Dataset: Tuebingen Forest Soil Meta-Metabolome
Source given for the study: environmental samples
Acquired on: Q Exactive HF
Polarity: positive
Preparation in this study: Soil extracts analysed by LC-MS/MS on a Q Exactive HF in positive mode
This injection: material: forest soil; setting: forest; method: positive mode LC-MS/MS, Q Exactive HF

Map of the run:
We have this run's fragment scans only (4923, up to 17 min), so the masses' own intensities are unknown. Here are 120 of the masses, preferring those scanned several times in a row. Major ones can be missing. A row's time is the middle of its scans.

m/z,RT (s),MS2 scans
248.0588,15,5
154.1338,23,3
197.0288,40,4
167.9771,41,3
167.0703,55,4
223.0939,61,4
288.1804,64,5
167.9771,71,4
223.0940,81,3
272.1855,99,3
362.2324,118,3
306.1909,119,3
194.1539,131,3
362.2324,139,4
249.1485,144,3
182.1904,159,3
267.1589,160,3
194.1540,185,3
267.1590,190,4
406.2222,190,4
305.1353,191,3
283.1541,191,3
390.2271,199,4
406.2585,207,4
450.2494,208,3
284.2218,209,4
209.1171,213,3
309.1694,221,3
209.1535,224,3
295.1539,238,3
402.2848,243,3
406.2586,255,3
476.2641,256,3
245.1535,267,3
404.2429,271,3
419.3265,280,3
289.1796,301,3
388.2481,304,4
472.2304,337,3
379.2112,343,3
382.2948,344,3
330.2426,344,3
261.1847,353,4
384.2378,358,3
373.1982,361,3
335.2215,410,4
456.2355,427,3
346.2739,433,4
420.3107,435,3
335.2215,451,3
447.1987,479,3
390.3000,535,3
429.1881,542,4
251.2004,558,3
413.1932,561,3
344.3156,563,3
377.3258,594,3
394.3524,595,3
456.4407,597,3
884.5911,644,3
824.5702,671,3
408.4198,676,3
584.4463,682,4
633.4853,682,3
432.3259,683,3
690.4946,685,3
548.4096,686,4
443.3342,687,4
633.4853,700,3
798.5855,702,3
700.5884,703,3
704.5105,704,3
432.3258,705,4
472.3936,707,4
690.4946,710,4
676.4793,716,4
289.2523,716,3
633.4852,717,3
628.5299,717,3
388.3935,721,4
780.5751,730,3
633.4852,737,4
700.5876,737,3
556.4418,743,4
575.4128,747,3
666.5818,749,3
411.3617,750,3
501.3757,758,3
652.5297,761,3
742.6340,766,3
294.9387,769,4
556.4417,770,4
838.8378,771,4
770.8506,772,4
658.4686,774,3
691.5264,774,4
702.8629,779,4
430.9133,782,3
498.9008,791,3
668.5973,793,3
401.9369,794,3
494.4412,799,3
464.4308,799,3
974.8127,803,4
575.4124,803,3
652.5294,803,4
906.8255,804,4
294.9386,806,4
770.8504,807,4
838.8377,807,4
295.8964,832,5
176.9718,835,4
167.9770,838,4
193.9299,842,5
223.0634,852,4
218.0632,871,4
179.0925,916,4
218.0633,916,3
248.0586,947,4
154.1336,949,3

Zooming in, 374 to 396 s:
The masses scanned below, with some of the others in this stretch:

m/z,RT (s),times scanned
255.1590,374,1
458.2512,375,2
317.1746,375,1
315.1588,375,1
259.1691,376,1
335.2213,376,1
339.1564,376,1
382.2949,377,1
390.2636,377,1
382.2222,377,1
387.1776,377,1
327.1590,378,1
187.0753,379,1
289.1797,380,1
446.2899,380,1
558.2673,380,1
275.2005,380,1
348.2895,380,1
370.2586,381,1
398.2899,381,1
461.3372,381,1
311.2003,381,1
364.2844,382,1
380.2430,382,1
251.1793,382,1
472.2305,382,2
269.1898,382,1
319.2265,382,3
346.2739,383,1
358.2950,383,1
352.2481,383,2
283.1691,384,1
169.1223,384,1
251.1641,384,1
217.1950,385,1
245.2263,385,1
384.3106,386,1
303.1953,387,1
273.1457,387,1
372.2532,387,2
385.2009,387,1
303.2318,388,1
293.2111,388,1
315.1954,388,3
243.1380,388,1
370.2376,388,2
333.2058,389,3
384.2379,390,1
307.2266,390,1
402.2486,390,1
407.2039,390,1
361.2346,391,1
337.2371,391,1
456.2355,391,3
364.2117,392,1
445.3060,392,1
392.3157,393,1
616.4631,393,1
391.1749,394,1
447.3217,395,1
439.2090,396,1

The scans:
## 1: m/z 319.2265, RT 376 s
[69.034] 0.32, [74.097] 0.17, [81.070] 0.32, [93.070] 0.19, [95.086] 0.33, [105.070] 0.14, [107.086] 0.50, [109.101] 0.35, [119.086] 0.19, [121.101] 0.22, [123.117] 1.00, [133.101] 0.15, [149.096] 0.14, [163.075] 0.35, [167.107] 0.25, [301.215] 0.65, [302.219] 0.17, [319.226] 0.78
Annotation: Likely formula C20H30O3 ([M+H]+, ion C20H31O3+). (p = 0.92).
Peak formulas, by exact mass:
- 69.034 = C4H5O+
- 81.070 = C6H9+
- 93.070 = C7H9+
- 95.086 = C7H11+
- 105.070 = C8H9+
- 107.086 = C8H11+
- 109.101 = C8H13+
- 119.086 = C9H11+
- 149.096 = C10H13O+
- 163.075 = C10H11O2+
- 167.107 = C10H15O2+
- 319.226 = C20H31O3+ precursor

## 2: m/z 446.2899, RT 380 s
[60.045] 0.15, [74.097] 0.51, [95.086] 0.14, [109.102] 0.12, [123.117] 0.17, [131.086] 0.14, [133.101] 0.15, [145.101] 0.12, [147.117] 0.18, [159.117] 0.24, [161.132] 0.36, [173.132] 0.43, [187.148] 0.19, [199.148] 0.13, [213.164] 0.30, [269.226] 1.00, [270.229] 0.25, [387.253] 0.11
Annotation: The ion is C26H40NO5+. (p = 0.98).
Peak formulas, by exact mass:
- 60.045 = C2H6NO+
- 74.097 = C4H12N+
- 95.086 = C7H11+
- 109.102 = C8H13+
- 161.132 = C12H17+
- 187.148 = C14H19+
- 199.148 = C15H19+
- 213.164 = C16H21+
- 269.226 = C20H29+
- 387.253 = C24H35O4+ (loss of C2H5NO)

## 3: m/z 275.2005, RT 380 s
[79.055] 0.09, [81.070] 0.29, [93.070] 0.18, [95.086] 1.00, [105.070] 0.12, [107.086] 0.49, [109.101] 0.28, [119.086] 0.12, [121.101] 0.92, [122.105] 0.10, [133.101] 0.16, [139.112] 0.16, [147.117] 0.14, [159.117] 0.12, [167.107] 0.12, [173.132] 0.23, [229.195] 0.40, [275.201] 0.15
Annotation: The ion is C18H27O2+. (p = 1.00).
Peak formulas, by exact mass:
- 79.055 = C6H7+
- 81.070 = C6H9+
- 93.070 = C7H9+
- 95.086 = C7H11+
- 105.070 = C8H9+
- 107.086 = C8H11+
- 109.101 = C8H13+
- 119.086 = C9H11+
- 139.112 = C9H15O+
- 167.107 = C10H15O2+
- 229.195 = C17H25+ (loss of CH2O2)
- 275.201 = C18H27O2+ precursor

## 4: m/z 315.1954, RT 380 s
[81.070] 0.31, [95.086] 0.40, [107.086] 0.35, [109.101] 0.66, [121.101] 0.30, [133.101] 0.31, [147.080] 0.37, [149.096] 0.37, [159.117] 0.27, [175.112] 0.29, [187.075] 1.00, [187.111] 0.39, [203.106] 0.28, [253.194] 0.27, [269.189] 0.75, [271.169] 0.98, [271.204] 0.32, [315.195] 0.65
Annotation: The ion is C20H27O3+. (p = 0.99).
Peak formulas, by exact mass:
- 81.070 = C6H9+
- 95.086 = C7H11+
- 107.086 = C8H11+
- 109.101 = C8H13+
- 149.096 = C10H13O+
- 175.112 = C12H15O+
- 187.075 = C12H11O2+
- 187.111 = C13H15O+
- 203.106 = C13H15O2+
- 315.195 = C20H27O3+ precursor

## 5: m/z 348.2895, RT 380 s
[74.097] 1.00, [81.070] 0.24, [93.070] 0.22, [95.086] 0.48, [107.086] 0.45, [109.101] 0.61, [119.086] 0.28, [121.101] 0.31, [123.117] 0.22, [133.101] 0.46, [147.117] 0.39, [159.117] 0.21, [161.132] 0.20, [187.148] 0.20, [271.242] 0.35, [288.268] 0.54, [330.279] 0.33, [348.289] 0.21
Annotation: The ion is C22H38NO2+. (p = 0.96).
Peak formulas, by exact mass:
- 74.097 = C4H12N+
- 81.070 = C6H9+
- 93.070 = C7H9+
- 95.086 = C7H11+
- 107.086 = C8H11+
- 109.101 = C8H13+
- 119.086 = C9H11+
- 161.132 = C12H17+
- 187.148 = C14H19+
- 271.242 = C20H31+ (loss of C2H7NO2)
- 288.268 = C20H34N+ (loss of C2H4O2)
- 348.289 = C22H38NO2+ precursor

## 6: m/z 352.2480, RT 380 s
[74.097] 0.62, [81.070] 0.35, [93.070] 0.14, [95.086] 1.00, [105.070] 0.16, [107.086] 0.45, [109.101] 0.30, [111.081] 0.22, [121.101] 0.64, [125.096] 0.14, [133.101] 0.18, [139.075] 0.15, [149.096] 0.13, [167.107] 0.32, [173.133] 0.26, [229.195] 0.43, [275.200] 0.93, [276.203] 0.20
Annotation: The ion is C20H34NO4+. (p = 1.00).
Peak formulas, by exact mass:
- 81.070 = C6H9+
- 93.070 = C7H9+
- 95.086 = C7H11+
- 105.070 = C8H9+
- 107.086 = C8H11+
- 109.101 = C8H13+
- 111.081 = C7H11O+
- 125.096 = C8H13O+
- 139.075 = C8H11O2+
- 149.096 = C10H13O+
- 167.107 = C10H15O2+
- 229.195 = C17H25+
- 275.200 = C18H27O2+ (loss of C2H7NO2)

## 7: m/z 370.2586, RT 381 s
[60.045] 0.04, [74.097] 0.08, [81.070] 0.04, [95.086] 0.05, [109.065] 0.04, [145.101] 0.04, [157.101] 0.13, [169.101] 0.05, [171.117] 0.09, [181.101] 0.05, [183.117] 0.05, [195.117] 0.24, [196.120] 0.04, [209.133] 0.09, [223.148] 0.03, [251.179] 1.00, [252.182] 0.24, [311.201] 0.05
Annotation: Ion formula probably C20H36NO5+. (p = 0.83).
Peak formulas, by exact mass:
- 60.045 = C2H6NO+
- 74.097 = C4H12N+
- 95.086 = C7H11+
- 169.101 = C13H13+
- 181.101 = C14H13+
- 183.117 = C14H15+
- 195.117 = C15H15+
- 251.179 = C19H23+

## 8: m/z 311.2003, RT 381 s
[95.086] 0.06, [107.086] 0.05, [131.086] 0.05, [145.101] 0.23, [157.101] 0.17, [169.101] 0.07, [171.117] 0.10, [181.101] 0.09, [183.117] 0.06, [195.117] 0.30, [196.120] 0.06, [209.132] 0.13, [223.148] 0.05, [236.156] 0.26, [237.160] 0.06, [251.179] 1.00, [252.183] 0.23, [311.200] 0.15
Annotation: The ion is C21H27O2+. (p = 1.00).
Peak formulas, by exact mass:
- 95.086 = C7H11+
- 107.086 = C8H11+
- 169.101 = C13H13+
- 181.101 = C14H13+
- 183.117 = C14H15+
- 195.117 = C15H15+
- 209.132 = C16H17+
- 223.148 = C17H19+ (loss of C4H8O2)
- 236.156 = C18H20+•
- 251.179 = C19H23+ (loss of C2H4O2)
- 311.200 = C21H27O2+ precursor
Possible structures (probability):
- Methyl 7,15-dihydroxydehydroabietate, COC(=O)C1(C)CCCC2(C)c3ccc(C(C)(C)O)cc3C(O)CC12 as [M+H-2H2O]+, p=14%
- COC(=O)C1(C)CCCC2(C)C1=CC(O)c1cc(C(C)C)ccc12 as [M+H-H2O]+, p=14%
- not listed, p=72%

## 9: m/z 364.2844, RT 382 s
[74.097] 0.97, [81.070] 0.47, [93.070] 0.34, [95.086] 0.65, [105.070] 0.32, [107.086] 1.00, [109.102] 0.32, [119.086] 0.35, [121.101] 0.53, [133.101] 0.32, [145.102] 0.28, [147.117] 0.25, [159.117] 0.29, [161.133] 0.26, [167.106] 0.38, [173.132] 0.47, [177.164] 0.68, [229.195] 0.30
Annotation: The ion is C22H38NO3+. (p = 1.00).
Peak formulas, by exact mass:
- 74.097 = C4H12N+
- 81.070 = C6H9+
- 93.070 = C7H9+
- 95.086 = C7H11+
- 105.070 = C8H9+
- 107.086 = C8H11+
- 109.102 = C8H13+
- 119.086 = C9H11+
- 161.133 = C12H17+
- 167.106 = C10H15O2+
- 177.164 = C13H21+
- 229.195 = C17H25+

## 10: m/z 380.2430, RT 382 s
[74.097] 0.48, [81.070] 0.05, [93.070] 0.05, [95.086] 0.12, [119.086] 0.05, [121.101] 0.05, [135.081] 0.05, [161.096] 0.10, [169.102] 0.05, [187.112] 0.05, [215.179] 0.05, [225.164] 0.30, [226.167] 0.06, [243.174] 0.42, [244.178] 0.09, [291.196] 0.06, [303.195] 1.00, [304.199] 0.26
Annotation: The ion is C21H34NO5+. (p = 1.00).
Peak formulas, by exact mass:
- 81.070 = C6H9+
- 93.070 = C7H9+
- 95.086 = C7H11+
- 119.086 = C9H11+
- 135.081 = C9H11O+
- 161.096 = C11H13O+
- 169.102 = C13H13+
- 187.112 = C13H15O+
- 215.179 = C16H23+
- 243.174 = C17H23O+
- 291.196 = C18H27O3+ (loss of C3H7NO2)
- 303.195 = C19H27O3+ (loss of C2H7NO2)

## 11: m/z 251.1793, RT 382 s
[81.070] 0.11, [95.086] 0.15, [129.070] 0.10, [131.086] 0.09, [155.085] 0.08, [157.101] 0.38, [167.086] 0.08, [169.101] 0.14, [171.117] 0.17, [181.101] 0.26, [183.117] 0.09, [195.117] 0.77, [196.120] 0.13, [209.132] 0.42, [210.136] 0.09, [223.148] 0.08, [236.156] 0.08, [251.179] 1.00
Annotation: The ion is C19H23+. (p = 0.99).
Peak formulas, by exact mass:
- 81.070 = C6H9+
- 95.086 = C7H11+
- 129.070 = C10H9+
- 155.085 = C12H11+ (loss of C7H12)
- 167.086 = C13H11+ (loss of C6H12)
- 169.101 = C13H13+ (loss of C6H10)
- 181.101 = C14H13+ (loss of C5H10)
- 183.117 = C14H15+ (loss of C5H8)
- 195.117 = C15H15+ (loss of C4H8)
- 209.132 = C16H17+ (loss of C3H6)
- 223.148 = C17H19+ (loss of C2H4)
- 236.156 = C18H20+•
- 251.179 = C19H23+ precursor

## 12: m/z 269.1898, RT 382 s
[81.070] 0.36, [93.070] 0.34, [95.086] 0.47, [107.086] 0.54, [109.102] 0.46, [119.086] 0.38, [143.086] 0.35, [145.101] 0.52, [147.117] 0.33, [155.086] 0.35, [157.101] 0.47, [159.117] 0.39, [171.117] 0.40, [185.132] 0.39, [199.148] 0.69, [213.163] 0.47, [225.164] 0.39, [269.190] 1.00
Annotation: The ion is C19H25O+. (p = 1.00).
Peak formulas, by exact mass:
- 81.070 = C6H9+
- 93.070 = C7H9+
- 95.086 = C7H11+
- 107.086 = C8H11+
- 109.102 = C8H13+
- 119.086 = C9H11+
- 143.086 = C11H11+
- 155.086 = C12H11+
- 185.132 = C14H17+ (loss of C5H8O)
- 199.148 = C15H19+ (loss of C4H6O)
- 213.163 = C16H21+ (loss of C3H4O)
- 225.164 = C17H21+ (loss of C2H4O)
- 269.190 = C19H25O+ precursor

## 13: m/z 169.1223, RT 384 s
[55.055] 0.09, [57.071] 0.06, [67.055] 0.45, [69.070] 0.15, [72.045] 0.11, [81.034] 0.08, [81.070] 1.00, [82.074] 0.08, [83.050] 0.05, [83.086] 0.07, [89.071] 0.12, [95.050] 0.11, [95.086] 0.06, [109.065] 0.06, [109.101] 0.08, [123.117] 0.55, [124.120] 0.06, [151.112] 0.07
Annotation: The ion is C10H17O2+. (p = 1.00).
Peak formulas, by exact mass:
- 55.055 = C4H7+
- 57.071 = C4H9+
- 67.055 = C5H7+
- 69.070 = C5H9+
- 81.034 = C5H5O+ (loss of C5H12O)
- 81.070 = C6H9+ (loss of C4H8O2)
- 83.050 = C5H7O+ (loss of C5H10O)
- 83.086 = C6H11+ (loss of C4H6O2)
- 95.050 = C6H7O+ (loss of C4H10O)
- 95.086 = C7H11+ (loss of C3H6O2)
- 109.065 = C7H9O+ (loss of C3H8O)
- 109.101 = C8H13+ (loss of C2H4O2)
- 151.112 = C10H15O+ (loss of H2O)

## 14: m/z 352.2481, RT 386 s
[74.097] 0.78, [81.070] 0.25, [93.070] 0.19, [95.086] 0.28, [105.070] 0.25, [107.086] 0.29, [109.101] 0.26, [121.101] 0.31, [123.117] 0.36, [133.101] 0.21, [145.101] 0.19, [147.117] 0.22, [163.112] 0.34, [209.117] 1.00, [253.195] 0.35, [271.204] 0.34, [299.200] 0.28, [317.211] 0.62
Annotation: The ion is C20H34NO4+. (p = 1.00).
Peak formulas, by exact mass:
- 81.070 = C6H9+
- 93.070 = C7H9+
- 95.086 = C7H11+
- 105.070 = C8H9+
- 107.086 = C8H11+
- 109.101 = C8H13+
- 163.112 = C11H15O+
- 209.117 = C12H17O3+
- 253.195 = C19H25+
- 299.200 = C20H27O2+ (loss of 2 H2O + NH3)
- 317.211 = C20H29O3+ (loss of H2O + NH3)

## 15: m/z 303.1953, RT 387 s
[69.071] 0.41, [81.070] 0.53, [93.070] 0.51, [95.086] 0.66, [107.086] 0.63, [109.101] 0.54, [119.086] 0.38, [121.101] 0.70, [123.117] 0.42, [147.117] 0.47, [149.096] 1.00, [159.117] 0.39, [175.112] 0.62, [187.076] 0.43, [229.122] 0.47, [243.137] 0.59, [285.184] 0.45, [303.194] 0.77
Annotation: Level 3: related to the [M+H-H2O]+ ion of 7-hydroxy-10-(hydroxymethyl)-4,8,11,15-tetramethylbicyclo[11.2.0]pentadeca-4,8,14-trien-6-one, CC1=CC(=O)C(O)C(C)=CC(CO)C(C)CC2C=C(C)C2CC1, with +O -CH2 (+1.9793 Da). Ion formula C19H27O3+. The link is tentative.
Peak formulas, by exact mass:
- 69.071 = C5H9+
- 81.070 = C6H9+
- 93.070 = C7H9+
- 95.086 = C7H11+
- 107.086 = C8H11+
- 109.101 = C8H13+
- 119.086 = C9H11+
- 149.096 = C10H13O+
- 175.112 = C12H15O+
- 229.122 = C15H17O2+ (loss of C4H10O)
- 303.194 = C19H27O3+ precursor

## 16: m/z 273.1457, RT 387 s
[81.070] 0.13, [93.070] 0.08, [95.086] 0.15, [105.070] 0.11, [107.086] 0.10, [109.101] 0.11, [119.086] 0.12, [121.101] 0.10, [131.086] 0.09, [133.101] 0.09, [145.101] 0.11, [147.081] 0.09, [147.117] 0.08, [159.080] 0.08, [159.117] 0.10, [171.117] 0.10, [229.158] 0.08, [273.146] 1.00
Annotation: The ion is C15H22NaO3+. Another ion of the same compound would help confirm this. (p = 0.97).
Peak formulas, by exact mass:
- 81.070 = C6H9+
- 93.070 = C7H9+
- 95.086 = C7H11+
- 105.070 = C8H9+
- 107.086 = C8H11+
- 109.101 = C8H13+
- 119.086 = C9H11+
- 159.080 = C11H11O+
- 273.146 = C15H22NaO3+ precursor

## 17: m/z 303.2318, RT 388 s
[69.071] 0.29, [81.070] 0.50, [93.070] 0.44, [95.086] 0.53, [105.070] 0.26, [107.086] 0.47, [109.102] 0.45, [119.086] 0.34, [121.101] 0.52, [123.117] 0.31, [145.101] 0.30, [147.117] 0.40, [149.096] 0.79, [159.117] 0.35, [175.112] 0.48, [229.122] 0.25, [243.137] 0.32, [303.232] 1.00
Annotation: The ion is C20H31O2+. (p = 1.00).
Peak formulas, by exact mass:
- 69.071 = C5H9+
- 81.070 = C6H9+
- 93.070 = C7H9+
- 95.086 = C7H11+
- 105.070 = C8H9+
- 107.086 = C8H11+
- 109.102 = C8H13+
- 119.086 = C9H11+
- 149.096 = C10H13O+
- 175.112 = C12H15O+
- 303.232 = C20H31O2+ precursor

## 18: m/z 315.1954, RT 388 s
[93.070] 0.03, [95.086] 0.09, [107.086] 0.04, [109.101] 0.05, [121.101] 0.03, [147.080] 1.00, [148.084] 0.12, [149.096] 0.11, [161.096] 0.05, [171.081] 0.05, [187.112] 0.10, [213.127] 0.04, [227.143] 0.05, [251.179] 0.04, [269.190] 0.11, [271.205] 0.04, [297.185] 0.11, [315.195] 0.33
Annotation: The ion is C20H27O3+. (p = 1.00).
Peak formulas, by exact mass:
- 95.086 = C7H11+
- 107.086 = C8H11+
- 109.101 = C8H13+
- 149.096 = C10H13O+
- 161.096 = C11H13O+
- 171.081 = C12H11O+
- 187.112 = C13H15O+
- 213.127 = C15H17O+
- 227.143 = C16H19O+ (loss of C4H8O2)
- 251.179 = C19H23+ (loss of CH2O2 + H2O)
- 269.190 = C19H25O+ (loss of CH2O2)
- 271.205 = C19H27O+ (loss of CO2)
- 297.185 = C20H25O2+ (loss of H2O)
- 315.195 = C20H27O3+ precursor

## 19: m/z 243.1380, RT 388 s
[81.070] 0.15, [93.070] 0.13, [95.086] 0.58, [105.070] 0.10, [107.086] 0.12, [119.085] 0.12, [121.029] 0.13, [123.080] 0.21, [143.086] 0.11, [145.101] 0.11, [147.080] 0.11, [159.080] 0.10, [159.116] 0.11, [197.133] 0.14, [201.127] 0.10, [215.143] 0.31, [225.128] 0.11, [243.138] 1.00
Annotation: The ion is C16H19O2+. (p = 0.99).
Peak formulas, by exact mass:
- 81.070 = C6H9+
- 93.070 = C7H9+
- 95.086 = C7H11+
- 105.070 = C8H9+
- 107.086 = C8H11+
- 119.085 = C9H11+
- 121.029 = C7H5O2+
- 123.080 = C8H11O+
- 143.086 = C11H11+
- 159.080 = C11H11O+ (loss of C5H8O)
- 197.133 = C15H17+ (loss of CH2O2)
- 201.127 = C14H17O+ (loss of C2H2O)
- 215.143 = C15H19O+ (loss of CO)
- 225.128 = C16H17O+ (loss of H2O)
- 243.138 = C16H19O2+ precursor

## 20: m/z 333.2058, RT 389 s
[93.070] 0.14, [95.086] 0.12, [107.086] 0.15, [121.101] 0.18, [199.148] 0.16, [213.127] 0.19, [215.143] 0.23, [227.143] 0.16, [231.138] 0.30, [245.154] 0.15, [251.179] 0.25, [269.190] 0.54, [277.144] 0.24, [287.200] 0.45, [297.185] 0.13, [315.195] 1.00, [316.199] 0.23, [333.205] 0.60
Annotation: The ion is C20H29O4+. (p = 1.00).
Peak formulas, by exact mass:
- 93.070 = C7H9+
- 95.086 = C7H11+
- 107.086 = C8H11+
- 199.148 = C15H19+
- 213.127 = C15H17O+
- 215.143 = C15H19O+
- 227.143 = C16H19O+
- 231.138 = C15H19O2+
- 245.154 = C16H21O2+ (loss of C4H8O2)
- 251.179 = C19H23+
- 269.190 = C19H25O+ (loss of CH2O2 + H2O)
- 277.144 = C16H21O4+ (loss of C4H8)
- 287.200 = C19H27O2+ (loss of CH2O2)
- 297.185 = C20H25O2+ (loss of 2 H2O)
- 315.195 = C20H27O3+ (loss of H2O)
- 333.205 = C20H29O4+ precursor

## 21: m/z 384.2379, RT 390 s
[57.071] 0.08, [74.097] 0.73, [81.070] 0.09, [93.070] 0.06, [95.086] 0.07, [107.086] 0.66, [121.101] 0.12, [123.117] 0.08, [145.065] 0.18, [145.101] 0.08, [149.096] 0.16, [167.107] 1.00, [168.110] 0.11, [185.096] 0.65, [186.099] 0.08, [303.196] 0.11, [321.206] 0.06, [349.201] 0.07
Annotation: The ion is C20H34NO6+. (p = 0.99).
Peak formulas, by exact mass:
- 57.071 = C4H9+
- 81.070 = C6H9+
- 93.070 = C7H9+
- 95.086 = C7H11+
- 107.086 = C8H11+
- 145.065 = C10H9O+
- 149.096 = C10H13O+
- 167.107 = C10H15O2+
- 185.096 = C13H13O+
- 303.196 = C19H27O3+
- 321.206 = C19H29O4+ (loss of CH5NO2)
- 349.201 = C20H29O5+ (loss of H2O + NH3)

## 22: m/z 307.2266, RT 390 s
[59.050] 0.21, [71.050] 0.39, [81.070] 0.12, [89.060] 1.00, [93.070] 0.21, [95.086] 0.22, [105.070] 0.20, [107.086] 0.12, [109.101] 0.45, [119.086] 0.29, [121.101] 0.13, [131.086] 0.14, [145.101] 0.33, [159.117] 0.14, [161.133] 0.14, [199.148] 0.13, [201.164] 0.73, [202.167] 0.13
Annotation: Likely formula C19H30O3 ([M+H]+, ion C19H31O3+). (p = 0.71).
Peak formulas, by exact mass:
- 59.050 = C3H7O+
- 71.050 = C4H7O+
- 81.070 = C6H9+
- 93.070 = C7H9+
- 95.086 = C7H11+
- 105.070 = C8H9+
- 107.086 = C8H11+
- 109.101 = C8H13+
- 119.086 = C9H11+
- 161.133 = C12H17+
- 201.164 = C15H21+

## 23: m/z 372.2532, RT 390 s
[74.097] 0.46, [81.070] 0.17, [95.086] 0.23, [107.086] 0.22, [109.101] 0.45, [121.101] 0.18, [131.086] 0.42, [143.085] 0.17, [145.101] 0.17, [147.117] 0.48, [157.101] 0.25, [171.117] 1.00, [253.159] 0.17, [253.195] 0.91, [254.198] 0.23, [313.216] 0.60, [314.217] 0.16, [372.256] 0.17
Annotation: Likely formula C23H33NO3 ([M+H]+, ion C23H34NO3+). (p = 0.84).
Peak formulas, by exact mass:
- 74.097 = C4H12N+
- 81.070 = C6H9+
- 95.086 = C7H11+
- 107.086 = C8H11+
- 109.101 = C8H13+
- 143.085 = C11H11+
- 253.159 = C18H21O+
- 253.195 = C19H25+
- 313.216 = C21H29O2+ (loss of C2H5NO)
- 372.256 = C23H34NO3+ precursor

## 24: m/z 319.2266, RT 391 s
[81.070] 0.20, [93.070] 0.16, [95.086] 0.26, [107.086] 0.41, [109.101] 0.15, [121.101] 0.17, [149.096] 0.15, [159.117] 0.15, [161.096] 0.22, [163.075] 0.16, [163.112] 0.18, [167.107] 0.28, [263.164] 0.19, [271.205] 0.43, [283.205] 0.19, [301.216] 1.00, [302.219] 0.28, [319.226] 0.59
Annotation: The ion is C20H31O3+. (p = 1.00).
Peak formulas, by exact mass:
- 81.070 = C6H9+
- 93.070 = C7H9+
- 95.086 = C7H11+
- 107.086 = C8H11+
- 109.101 = C8H13+
- 149.096 = C10H13O+
- 161.096 = C11H13O+
- 163.075 = C10H11O2+
- 163.112 = C11H15O+
- 167.107 = C10H15O2+
- 263.164 = C16H23O3+ (loss of C4H8)
- 271.205 = C19H27O+ (loss of CH4O2)
- 283.205 = C20H27O+ (loss of 2 H2O)
- 301.216 = C20H29O2+ (loss of H2O)
- 319.226 = C20H31O3+ precursor

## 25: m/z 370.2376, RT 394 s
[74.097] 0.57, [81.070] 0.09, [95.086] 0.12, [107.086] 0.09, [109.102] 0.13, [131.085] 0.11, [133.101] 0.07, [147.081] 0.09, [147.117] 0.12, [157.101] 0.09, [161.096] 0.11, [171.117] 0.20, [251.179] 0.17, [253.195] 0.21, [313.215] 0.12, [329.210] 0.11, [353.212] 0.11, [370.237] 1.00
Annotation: The ion is C23H32NO3+. (p = 0.92).
Peak formulas, by exact mass:
- 74.097 = C4H12N+
- 81.070 = C6H9+
- 95.086 = C7H11+
- 107.086 = C8H11+
- 109.102 = C8H13+
- 161.096 = C11H13O+
- 251.179 = C19H23+
- 253.195 = C19H25+
- 353.212 = C23H29O3+ (loss of NH3)
- 370.237 = C23H32NO3+ precursor

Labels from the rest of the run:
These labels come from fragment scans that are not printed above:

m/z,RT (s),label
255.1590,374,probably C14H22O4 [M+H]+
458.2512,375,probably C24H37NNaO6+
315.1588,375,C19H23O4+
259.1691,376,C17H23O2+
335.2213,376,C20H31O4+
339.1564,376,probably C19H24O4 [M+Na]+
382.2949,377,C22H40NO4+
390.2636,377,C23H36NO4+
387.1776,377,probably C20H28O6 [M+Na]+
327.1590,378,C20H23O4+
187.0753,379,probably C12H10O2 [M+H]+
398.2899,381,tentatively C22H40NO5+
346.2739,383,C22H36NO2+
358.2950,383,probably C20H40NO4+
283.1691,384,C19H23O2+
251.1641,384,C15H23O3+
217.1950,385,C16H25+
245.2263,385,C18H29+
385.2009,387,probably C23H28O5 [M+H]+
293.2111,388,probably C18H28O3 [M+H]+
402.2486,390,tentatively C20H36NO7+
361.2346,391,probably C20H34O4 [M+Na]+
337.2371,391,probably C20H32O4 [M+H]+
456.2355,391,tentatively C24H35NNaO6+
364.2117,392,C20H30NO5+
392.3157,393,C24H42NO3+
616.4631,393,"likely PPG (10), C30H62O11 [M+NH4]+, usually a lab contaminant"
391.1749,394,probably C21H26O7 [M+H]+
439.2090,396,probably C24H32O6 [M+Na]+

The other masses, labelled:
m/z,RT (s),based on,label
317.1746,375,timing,probably [M+H]+ of the molecule that gives 339.1564 (C19H24O4)
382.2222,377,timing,probably [M+NH4]+ of the molecule that gives 387.1776 (C20H28O6)
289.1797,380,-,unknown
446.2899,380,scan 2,C26H40NO5+
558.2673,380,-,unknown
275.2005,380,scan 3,C18H27O2+
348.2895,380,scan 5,C22H38NO2+
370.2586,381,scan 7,tentatively C20H36NO5+
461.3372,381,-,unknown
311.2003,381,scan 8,C21H27O2+
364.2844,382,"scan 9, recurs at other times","C22H38NO3+ (perhaps background, or a peak's tail)"
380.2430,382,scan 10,C21H34NO5+
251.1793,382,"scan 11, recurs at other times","C19H23+ (perhaps background, or a peak's tail)"
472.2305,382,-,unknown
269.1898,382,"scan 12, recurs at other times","C19H25O+ (perhaps background, or a peak's tail)"
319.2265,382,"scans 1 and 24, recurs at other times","probably C20H30O3 [M+H]+ (perhaps background, or a peak's tail)"
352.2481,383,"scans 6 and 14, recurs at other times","C20H34NO4+ (perhaps background, or a peak's tail)"
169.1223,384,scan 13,C10H17O2+
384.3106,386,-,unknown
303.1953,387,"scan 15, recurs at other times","C19H27O3+ (perhaps background, or a peak's tail)"
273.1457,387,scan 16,probably C15H22NaO3+
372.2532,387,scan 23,probably C23H33NO3 [M+H]+
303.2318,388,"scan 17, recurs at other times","C20H31O2+ (perhaps background, or a peak's tail)"
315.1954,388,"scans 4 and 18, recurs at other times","C20H27O3+ (perhaps background, or a peak's tail)"
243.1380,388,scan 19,C16H19O2+
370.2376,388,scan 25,C23H32NO3+
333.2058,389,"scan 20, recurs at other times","C20H29O4+ (perhaps background, or a peak's tail)"
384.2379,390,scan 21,C20H34NO6+
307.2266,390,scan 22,probably C19H30O3 [M+H]+
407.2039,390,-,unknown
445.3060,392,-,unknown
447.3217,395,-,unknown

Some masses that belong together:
- At 376 s, 2 masses probably come from one molecule, C19H24O4: 339.1564 [M+Na]+ and 317.1746 [M+H]+.
- At 377 s, 2 masses probably come from one molecule, C20H28O6: 387.1776 [M+Na]+ and 382.2222 [M+NH4]+.